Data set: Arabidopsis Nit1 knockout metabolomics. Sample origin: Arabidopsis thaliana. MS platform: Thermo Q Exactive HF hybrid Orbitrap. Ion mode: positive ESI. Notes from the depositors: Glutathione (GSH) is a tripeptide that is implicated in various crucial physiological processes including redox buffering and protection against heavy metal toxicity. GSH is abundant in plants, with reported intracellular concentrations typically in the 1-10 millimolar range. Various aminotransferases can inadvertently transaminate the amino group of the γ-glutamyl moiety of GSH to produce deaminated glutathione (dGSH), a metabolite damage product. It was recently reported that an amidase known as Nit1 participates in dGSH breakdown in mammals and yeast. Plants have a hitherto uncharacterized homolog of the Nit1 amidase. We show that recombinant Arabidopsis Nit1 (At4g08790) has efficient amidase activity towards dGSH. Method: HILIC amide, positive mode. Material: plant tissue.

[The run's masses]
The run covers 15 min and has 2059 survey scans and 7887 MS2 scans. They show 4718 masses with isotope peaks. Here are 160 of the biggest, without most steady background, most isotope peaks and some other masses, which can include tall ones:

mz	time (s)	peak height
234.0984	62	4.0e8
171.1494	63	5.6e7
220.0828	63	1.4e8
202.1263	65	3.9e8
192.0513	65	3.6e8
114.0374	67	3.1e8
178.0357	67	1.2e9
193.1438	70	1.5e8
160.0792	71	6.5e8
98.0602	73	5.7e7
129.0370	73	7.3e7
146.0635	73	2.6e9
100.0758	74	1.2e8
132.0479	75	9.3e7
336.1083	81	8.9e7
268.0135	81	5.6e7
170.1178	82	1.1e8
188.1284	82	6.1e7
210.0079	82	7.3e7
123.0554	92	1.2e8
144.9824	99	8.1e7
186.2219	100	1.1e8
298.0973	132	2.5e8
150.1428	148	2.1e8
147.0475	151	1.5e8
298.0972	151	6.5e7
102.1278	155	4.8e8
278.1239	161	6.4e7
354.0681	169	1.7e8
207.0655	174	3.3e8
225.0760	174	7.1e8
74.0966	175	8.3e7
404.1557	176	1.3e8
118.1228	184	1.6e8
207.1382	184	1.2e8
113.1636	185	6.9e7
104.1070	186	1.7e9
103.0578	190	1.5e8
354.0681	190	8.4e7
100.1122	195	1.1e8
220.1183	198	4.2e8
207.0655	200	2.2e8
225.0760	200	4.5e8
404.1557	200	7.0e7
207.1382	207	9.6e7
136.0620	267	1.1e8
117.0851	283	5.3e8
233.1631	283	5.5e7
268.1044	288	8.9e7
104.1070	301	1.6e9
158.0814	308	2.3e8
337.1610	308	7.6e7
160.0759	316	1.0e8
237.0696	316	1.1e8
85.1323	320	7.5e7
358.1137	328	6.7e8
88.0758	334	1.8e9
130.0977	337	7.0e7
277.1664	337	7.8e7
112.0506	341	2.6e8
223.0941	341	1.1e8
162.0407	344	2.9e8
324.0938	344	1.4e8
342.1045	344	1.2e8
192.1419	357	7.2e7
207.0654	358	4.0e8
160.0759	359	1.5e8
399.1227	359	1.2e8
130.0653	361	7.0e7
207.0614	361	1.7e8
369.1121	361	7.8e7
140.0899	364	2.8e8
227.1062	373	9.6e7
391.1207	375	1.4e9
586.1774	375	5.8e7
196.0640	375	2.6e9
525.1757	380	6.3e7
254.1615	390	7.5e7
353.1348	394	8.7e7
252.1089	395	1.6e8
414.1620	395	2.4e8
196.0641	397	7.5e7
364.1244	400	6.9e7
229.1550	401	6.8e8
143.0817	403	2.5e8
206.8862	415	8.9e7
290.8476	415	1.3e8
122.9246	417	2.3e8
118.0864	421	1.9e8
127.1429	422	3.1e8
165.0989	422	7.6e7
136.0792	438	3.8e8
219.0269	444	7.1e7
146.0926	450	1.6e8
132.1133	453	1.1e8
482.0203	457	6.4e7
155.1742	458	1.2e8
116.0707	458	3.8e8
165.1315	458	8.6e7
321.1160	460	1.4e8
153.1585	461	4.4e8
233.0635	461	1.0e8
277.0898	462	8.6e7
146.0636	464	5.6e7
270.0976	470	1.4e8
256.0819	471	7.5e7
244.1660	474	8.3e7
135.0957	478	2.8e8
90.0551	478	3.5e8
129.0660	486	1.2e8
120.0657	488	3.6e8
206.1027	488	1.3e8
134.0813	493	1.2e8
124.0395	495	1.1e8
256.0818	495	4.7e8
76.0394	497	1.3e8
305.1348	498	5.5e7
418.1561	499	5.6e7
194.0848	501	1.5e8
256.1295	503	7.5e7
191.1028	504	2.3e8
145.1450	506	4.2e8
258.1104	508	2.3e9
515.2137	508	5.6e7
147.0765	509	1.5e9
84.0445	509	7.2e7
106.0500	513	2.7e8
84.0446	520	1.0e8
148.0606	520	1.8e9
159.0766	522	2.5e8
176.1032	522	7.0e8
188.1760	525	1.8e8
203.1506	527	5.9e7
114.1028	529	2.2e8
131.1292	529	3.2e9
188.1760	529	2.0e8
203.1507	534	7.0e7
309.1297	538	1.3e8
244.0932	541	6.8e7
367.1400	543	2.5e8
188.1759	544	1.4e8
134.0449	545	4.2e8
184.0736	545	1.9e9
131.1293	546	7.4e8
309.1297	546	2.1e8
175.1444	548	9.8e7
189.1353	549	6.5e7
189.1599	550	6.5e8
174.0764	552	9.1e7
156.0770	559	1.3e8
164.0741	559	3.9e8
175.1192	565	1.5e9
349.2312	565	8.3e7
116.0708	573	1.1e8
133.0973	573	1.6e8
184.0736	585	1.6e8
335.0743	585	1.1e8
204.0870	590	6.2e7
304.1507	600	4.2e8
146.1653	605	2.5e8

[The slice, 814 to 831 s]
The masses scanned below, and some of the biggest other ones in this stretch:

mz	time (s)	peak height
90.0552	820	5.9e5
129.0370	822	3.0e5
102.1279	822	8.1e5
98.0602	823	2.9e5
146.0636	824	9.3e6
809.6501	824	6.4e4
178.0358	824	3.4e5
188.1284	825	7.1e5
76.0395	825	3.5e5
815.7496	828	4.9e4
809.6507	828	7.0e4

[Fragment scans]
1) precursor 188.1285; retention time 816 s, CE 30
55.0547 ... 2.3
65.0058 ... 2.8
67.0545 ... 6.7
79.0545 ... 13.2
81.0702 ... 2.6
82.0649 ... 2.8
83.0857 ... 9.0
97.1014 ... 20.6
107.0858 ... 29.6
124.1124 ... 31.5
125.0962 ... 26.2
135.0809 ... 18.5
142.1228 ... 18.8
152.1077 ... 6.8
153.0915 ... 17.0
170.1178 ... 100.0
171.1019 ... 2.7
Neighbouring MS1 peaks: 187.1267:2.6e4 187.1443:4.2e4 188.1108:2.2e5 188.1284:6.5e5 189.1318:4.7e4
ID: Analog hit: Azelaic acid | O=C(O)CCCCCCCC(=O)O | [M+H]+ | delta -0.9840 | +HN -O. That gives C9H17NO3 ([M+H]+). The link is tentative.
Fragment ions:
171.1019 C9H15O3+ (loss of NH3)
170.1178 C9H16NO2+ (loss of H2O)
153.0915 C9H13O2+ (loss of H2O + NH3)
152.1077 C9H14NO+ (loss of 2 H2O)
142.1228 C8H16NO+ (loss of CH2O2)
135.0809 C9H11O+ (loss of 2 H2O + NH3)
125.0962 C8H13O+ (loss of CH5NO2)
124.1124 C8H14N+ (loss of CH2O2 + H2O)
107.0858 C8H11+
97.1014 C7H13+ (loss of C2H5NO3)
83.0857 C6H11+
82.0649 C5H8N+
81.0702 C6H9+
79.0545 C6H7+
67.0545 C5H7+
55.0547 C4H7+

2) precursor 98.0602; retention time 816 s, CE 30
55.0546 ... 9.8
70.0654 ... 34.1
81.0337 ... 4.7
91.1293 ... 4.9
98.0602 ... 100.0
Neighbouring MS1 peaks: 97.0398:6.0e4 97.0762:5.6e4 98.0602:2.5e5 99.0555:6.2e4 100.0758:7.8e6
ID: Composition C5H8NO+; not identified further. Possibly formed in the source.
Fragment ions:
98.0602 precursor
81.0337 C5H5O+ (loss of NH3)
70.0654 C4H8N+ (loss of CO)
55.0546 C4H7+ (loss of HNCO)

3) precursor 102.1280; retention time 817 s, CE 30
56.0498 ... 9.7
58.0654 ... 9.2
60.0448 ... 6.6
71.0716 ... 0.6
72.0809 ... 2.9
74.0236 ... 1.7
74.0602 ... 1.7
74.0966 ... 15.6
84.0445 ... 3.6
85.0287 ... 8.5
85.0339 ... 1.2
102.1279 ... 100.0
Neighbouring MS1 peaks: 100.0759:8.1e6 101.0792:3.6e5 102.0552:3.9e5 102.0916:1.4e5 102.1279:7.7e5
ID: [M+H]+ of C6H15N; best candidate, uncertain: Triethylamine, CCN(CC)CC.

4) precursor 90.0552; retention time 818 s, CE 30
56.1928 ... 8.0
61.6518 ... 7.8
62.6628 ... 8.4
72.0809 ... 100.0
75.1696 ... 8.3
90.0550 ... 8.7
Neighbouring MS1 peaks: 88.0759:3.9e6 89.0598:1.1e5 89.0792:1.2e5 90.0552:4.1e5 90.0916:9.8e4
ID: Composition C3H8NO2+; not identified further. A better scan would help confirm this. Some main peaks are unassigned, so the spectrum may be mixed.

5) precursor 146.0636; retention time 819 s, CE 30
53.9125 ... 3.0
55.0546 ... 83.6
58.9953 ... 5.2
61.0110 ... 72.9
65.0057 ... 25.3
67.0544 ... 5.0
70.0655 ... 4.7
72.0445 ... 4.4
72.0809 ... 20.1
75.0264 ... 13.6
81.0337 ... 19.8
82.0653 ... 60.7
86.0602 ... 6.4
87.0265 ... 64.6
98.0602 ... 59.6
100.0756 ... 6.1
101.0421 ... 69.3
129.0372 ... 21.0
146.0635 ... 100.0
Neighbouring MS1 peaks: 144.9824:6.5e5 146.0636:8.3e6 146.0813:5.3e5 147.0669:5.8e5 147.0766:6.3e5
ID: Composition C6H12NOS+; not identified further. Class: Sulfoxides.
Fragment ions:
146.0635 precursor
129.0372 C6H9OS+ (loss of NH3)
101.0421 C5H9S+ (loss of CH3NO)
100.0756 C5H10NO+ (loss of CH2S)
98.0602 C5H8NO+ (loss of CH4S)
87.0265 C4H7S+ (loss of C2H5NO)
86.0602 C4H8NO+ (loss of C2H4S)
82.0653 C5H8N+ (loss of CH4OS)
81.0337 C5H5O+
75.0264 C3H7S+ (loss of C3H5NO)
72.0809 C4H10N+ (loss of C2H2OS)
72.0445 C3H6NO+ (loss of C3H6S)
70.0655 C4H8N+ (loss of C2H4OS)
67.0544 C5H7+ (loss of CH5NOS)
65.0057 CH5OS+ (loss of C5H7N)
61.0110 C2H5S+ (loss of C4H7NO)
58.9953 C2H3S+ (loss of C4H9NO)
55.0546 C4H7+ (loss of C2H5NOS)

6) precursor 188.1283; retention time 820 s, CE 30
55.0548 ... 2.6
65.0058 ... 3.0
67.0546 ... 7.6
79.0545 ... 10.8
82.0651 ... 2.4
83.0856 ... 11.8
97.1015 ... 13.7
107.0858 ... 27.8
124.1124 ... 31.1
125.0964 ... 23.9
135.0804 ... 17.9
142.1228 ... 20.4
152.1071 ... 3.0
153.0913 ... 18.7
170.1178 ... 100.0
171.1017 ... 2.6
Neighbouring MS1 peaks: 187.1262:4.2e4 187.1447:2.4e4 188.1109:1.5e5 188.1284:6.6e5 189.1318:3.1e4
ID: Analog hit: Azelaic acid | O=C(O)CCCCCCCC(=O)O | [M+H]+ | delta -0.9840 | +HN -O. Ion C9H18NO3+, neutral C9H17NO3. The formula is firmer than the structure.
Fragment ions:
171.1017 C9H15O3+ (loss of NH3)
170.1178 C9H16NO2+ (loss of H2O)
153.0913 C9H13O2+ (loss of H2O + NH3)
152.1071 C9H14NO+ (loss of 2 H2O)
142.1228 C8H16NO+ (loss of CH2O2)
135.0804 C9H11O+ (loss of 2 H2O + NH3)
125.0964 C8H13O+ (loss of CH5NO2)
124.1124 C8H14N+ (loss of CH2O2 + H2O)
107.0858 C8H11+
97.1015 C7H13+ (loss of C2H5NO3)
83.0856 C6H11+
82.0651 C5H8N+
79.0545 C6H7+
67.0546 C5H7+
55.0548 C4H7+

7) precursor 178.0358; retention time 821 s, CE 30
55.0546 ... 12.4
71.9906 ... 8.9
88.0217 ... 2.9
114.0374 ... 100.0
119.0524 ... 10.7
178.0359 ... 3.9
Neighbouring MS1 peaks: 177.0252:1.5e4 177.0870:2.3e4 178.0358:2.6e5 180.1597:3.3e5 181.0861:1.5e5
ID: sulforaphane, C[S+]([O-])CCCCN=C=S or a close isomer (C6H11NOS2, [M+H]+). Class: Sulfoxides.
Fragment ions:
178.0359 precursor
119.0524 C5H11OS+ (loss of CHNS)
114.0374 C5H8NS+ (loss of CH4OS)
71.9906 C2H2NS+
55.0546 C4H7+
Ranked candidates for C6H11NOS2 [M+H]+:
sulforaphane, C[S+]([O-])CCCCN=C=S 0.47
something else 0.53

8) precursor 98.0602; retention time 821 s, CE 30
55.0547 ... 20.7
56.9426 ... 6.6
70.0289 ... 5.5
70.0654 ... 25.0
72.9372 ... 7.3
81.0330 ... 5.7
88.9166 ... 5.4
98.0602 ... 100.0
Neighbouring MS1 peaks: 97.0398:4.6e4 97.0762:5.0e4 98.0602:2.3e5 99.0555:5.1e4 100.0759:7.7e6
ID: Composition C5H8NO+; not identified further. Possibly formed in the source.
Fragment ions:
98.0602 precursor
81.0330 C5H5O+ (loss of NH3)
70.0654 C4H8N+ (loss of CO)
70.0289 C3H4NO+ (loss of C2H4)
55.0547 C4H7+ (loss of HNCO)

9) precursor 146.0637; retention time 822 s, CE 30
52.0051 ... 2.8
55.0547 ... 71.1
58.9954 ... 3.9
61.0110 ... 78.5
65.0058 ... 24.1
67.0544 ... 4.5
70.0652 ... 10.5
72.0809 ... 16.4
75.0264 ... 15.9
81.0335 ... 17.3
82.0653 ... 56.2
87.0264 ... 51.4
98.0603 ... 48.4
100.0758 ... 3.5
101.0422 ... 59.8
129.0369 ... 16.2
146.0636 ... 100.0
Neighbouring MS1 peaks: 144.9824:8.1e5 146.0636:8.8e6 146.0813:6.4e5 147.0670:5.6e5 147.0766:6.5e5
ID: Composition C6H12NOS+; not identified further. Class: Sulfoxides.
Fragment ions:
146.0636 precursor
129.0369 C6H9OS+ (loss of NH3)
101.0422 C5H9S+ (loss of CH3NO)
100.0758 C5H10NO+ (loss of CH2S)
98.0603 C5H8NO+ (loss of CH4S)
87.0264 C4H7S+ (loss of C2H5NO)
82.0653 C5H8N+ (loss of CH4OS)
81.0335 C5H5O+
75.0264 C3H7S+ (loss of C3H5NO)
72.0809 C4H10N+ (loss of C2H2OS)
70.0652 C4H8N+ (loss of C2H4OS)
67.0544 C5H7+ (loss of CH5NOS)
65.0058 CH5OS+ (loss of C5H7N)
61.0110 C2H5S+ (loss of C4H7NO)
58.9954 C2H3S+ (loss of C4H9NO)
55.0547 C4H7+ (loss of C2H5NOS)

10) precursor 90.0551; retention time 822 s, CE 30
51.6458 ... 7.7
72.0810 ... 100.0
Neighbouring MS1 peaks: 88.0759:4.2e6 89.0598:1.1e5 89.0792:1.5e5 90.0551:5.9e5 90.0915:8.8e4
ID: Composition C3H8NO2+; not identified further. A better scan would help confirm this. Some main peaks are unassigned, so the spectrum may be mixed.

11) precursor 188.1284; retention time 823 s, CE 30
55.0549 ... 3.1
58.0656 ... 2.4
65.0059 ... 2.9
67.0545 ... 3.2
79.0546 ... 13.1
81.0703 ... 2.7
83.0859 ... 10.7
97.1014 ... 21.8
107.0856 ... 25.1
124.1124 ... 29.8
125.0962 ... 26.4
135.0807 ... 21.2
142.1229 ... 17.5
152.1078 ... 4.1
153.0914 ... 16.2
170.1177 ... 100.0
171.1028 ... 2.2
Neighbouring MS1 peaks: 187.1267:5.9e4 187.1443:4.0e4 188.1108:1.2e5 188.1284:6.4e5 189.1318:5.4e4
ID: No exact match. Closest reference: Azelaic acid, O=C(O)CCCCCCCC(=O)O ([M+H]+ 189.1121), shifted by -0.9840 (+HN -O). Formula C9H17NO3, [M+H]+. Treat the relationship as a lead only.
Fragment ions:
170.1177 C9H16NO2+ (loss of H2O)
153.0914 C9H13O2+ (loss of H2O + NH3)
152.1078 C9H14NO+ (loss of 2 H2O)
142.1229 C8H16NO+ (loss of CH2O2)
135.0807 C9H11O+ (loss of 2 H2O + NH3)
125.0962 C8H13O+ (loss of CH5NO2)
124.1124 C8H14N+ (loss of CH2O2 + H2O)
107.0856 C8H11+
97.1014 C7H13+ (loss of C2H5NO3)
83.0859 C6H11+
81.0703 C6H9+
79.0546 C6H7+
67.0545 C5H7+
55.0549 C4H7+

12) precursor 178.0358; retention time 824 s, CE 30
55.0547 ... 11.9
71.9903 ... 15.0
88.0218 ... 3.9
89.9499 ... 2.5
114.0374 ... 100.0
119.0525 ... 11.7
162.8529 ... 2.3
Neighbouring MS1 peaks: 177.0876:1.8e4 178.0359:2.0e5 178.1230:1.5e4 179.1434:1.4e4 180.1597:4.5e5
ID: sulforaphane, C[S+]([O-])CCCCN=C=S or a close isomer (C6H11NOS2, [M+H]+). Class: Sulfoxides.
Fragment ions:
119.0525 C5H11OS+ (loss of CHNS)
114.0374 C5H8NS+ (loss of CH4OS)
71.9903 C2H2NS+
55.0547 C4H7+
Ranked candidates for C6H11NOS2 [M+H]+:
sulforaphane, C[S+]([O-])CCCCN=C=S 0.47
something else 0.53

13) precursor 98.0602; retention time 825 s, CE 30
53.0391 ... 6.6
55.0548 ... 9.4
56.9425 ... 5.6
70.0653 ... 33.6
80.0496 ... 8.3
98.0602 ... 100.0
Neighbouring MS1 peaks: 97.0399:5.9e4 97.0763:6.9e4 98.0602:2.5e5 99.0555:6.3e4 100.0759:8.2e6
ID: Composition C5H8NO+; not identified further. Possibly formed in the source.
Fragment ions:
98.0602 precursor
80.0496 C5H6N+ (loss of H2O)
70.0653 C4H8N+ (loss of CO)
55.0548 C4H7+ (loss of HNCO)
53.0391 C4H5+ (loss of CH3NO)

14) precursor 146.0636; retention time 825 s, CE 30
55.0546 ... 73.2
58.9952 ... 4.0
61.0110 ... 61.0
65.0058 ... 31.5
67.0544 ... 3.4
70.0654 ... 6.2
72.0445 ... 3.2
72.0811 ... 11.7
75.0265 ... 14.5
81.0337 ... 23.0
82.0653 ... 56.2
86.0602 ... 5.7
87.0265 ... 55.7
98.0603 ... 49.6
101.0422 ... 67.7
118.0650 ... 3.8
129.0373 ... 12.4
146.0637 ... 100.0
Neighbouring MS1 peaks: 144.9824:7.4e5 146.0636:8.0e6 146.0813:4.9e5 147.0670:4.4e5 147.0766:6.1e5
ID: Composition C6H12NOS+; not identified further. Class: Sulfoxides.
Fragment ions:
146.0637 precursor
129.0373 C6H9OS+ (loss of NH3)
101.0422 C5H9S+ (loss of CH3NO)
98.0603 C5H8NO+ (loss of CH4S)
87.0265 C4H7S+ (loss of C2H5NO)
86.0602 C4H8NO+ (loss of C2H4S)
82.0653 C5H8N+ (loss of CH4OS)
81.0337 C5H5O+
75.0265 C3H7S+ (loss of C3H5NO)
72.0811 C4H10N+ (loss of C2H2OS)
72.0445 C3H6NO+ (loss of C3H6S)
70.0654 C4H8N+ (loss of C2H4OS)
67.0544 C5H7+ (loss of CH5NOS)
65.0058 CH5OS+ (loss of C5H7N)
61.0110 C2H5S+ (loss of C4H7NO)
58.9952 C2H3S+ (loss of C4H9NO)
55.0546 C4H7+ (loss of C2H5NOS)

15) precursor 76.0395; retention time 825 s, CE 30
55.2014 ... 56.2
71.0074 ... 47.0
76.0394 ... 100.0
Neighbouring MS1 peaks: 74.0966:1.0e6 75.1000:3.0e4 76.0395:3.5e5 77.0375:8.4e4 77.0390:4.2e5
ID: Composition C2H6NO2+; not identified further. A better scan would help confirm this. Some main peaks are unassigned, so the spectrum may be mixed.

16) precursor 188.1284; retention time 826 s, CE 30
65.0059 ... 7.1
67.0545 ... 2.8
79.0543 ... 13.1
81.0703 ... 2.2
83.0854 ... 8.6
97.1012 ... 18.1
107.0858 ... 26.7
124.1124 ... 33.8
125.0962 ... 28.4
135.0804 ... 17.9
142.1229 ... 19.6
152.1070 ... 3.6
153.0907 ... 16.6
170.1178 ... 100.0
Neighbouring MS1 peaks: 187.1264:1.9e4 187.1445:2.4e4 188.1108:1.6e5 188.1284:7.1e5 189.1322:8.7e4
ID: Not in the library, but it fragments like Azelaic acid (O=C(O)CCCCCCCC(=O)O) offset by -0.9840 = +HN -O. Ion C9H18NO3+, neutral C9H17NO3. The link is tentative.
Fragment ions:
170.1178 C9H16NO2+ (loss of H2O)
153.0907 C9H13O2+ (loss of H2O + NH3)
152.1070 C9H14NO+ (loss of 2 H2O)
142.1229 C8H16NO+ (loss of CH2O2)
135.0804 C9H11O+ (loss of 2 H2O + NH3)
125.0962 C8H13O+ (loss of CH5NO2)
124.1124 C8H14N+ (loss of CH2O2 + H2O)
107.0858 C8H11+
97.1012 C7H13+ (loss of C2H5NO3)
83.0854 C6H11+
81.0703 C6H9+
79.0543 C6H7+
67.0545 C5H7+

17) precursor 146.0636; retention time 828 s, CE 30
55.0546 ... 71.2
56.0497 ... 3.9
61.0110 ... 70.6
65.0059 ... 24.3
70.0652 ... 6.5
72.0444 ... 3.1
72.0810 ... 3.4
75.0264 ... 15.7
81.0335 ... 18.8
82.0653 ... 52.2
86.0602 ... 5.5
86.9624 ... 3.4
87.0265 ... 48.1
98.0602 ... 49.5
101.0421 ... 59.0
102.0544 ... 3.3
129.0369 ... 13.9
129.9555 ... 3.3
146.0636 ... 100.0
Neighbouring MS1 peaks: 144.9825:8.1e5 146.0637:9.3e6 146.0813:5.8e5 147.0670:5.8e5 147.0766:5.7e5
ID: Composition C6H12NOS+; not identified further. Class: Sulfoxides.
Fragment ions:
146.0636 precursor
129.0369 C6H9OS+ (loss of NH3)
101.0421 C5H9S+ (loss of CH3NO)
98.0602 C5H8NO+ (loss of CH4S)
87.0265 C4H7S+ (loss of C2H5NO)
86.0602 C4H8NO+ (loss of C2H4S)
82.0653 C5H8N+ (loss of CH4OS)
81.0335 C5H5O+
75.0264 C3H7S+ (loss of C3H5NO)
72.0810 C4H10N+ (loss of C2H2OS)
72.0444 C3H6NO+ (loss of C3H6S)
70.0652 C4H8N+ (loss of C2H4OS)
65.0059 CH5OS+ (loss of C5H7N)
61.0110 C2H5S+ (loss of C4H7NO)
56.0497 C3H6N+ (loss of C3H6OS)
55.0546 C4H7+ (loss of C2H5NOS)

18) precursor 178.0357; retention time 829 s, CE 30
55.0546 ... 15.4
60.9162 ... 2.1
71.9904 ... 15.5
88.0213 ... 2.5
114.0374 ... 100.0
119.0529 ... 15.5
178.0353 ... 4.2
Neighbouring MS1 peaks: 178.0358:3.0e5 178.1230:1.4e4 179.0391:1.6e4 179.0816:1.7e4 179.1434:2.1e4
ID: sulforaphane, C[S+]([O-])CCCCN=C=S or a close isomer (C6H11NOS2, [M+H]+). Class: Sulfoxides.
Fragment ions:
178.0353 precursor
119.0529 C5H11OS+ (loss of CHNS)
114.0374 C5H8NS+ (loss of CH4OS)
71.9904 C2H2NS+
55.0546 C4H7+
Ranked candidates for C6H11NOS2 [M+H]+:
sulforaphane, C[S+]([O-])CCCCN=C=S 0.47
something else 0.53

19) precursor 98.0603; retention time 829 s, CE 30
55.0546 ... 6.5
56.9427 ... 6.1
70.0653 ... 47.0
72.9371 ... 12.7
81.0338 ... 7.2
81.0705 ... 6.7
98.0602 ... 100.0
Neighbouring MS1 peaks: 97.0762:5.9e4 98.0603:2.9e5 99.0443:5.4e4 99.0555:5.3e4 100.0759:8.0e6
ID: Composition C5H8NO+; not identified further. Possibly formed in the source.
Fragment ions:
98.0602 precursor
81.0338 C5H5O+ (loss of NH3)
70.0653 C4H8N+ (loss of CO)
55.0546 C4H7+ (loss of HNCO)

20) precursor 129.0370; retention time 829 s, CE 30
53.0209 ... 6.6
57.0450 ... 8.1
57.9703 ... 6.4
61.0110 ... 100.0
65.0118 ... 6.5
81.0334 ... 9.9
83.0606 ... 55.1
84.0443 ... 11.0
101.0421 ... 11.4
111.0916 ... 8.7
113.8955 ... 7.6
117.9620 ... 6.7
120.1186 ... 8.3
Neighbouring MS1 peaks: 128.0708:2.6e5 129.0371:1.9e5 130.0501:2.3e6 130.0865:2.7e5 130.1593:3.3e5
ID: [M+H]+ of C6H8OS; best candidate, uncertain: Furfuryl methyl sulfide, CSCc1ccco1. The spectrum may be mixed.
Fragment ions:
101.0421 C5H9S+ (loss of CO)
81.0334 C5H5O+ (loss of CH4S)
61.0110 C2H5S+ (loss of C4H4O)
Ranked candidates for C6H8OS [M+H]+:
Furfuryl methyl sulfide, CSCc1ccco1 0.62
something else 0.38

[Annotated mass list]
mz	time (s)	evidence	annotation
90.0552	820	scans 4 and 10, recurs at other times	probably C3H8NO2+ (the spectrum may be mixed) (perhaps background, or a peak's tail)
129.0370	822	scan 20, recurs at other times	tentatively Furfuryl methyl sulfide, C6H8OS [M+H]+ (the spectrum may be mixed) (perhaps background, or a peak's tail)
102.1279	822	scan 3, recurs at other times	tentatively Triethylamine, C6H15N [M+H]+, usually a lab contaminant (perhaps background, or a peak's tail)
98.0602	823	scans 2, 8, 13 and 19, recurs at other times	C5H8NO+ (perhaps background, or a peak's tail)
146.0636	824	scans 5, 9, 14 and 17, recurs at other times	C6H12NOS+ (perhaps background, or a peak's tail)
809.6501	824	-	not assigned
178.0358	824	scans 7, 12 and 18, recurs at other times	sulforaphane or an isomer, C6H11NOS2 [M+H]+ (perhaps background, or a peak's tail)
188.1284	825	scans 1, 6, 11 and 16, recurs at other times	probably C9H17NO3 [M+H]+ (perhaps background, or a peak's tail)
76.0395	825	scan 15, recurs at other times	probably C2H6NO2+ (the spectrum may be mixed) (perhaps background, or a peak's tail)
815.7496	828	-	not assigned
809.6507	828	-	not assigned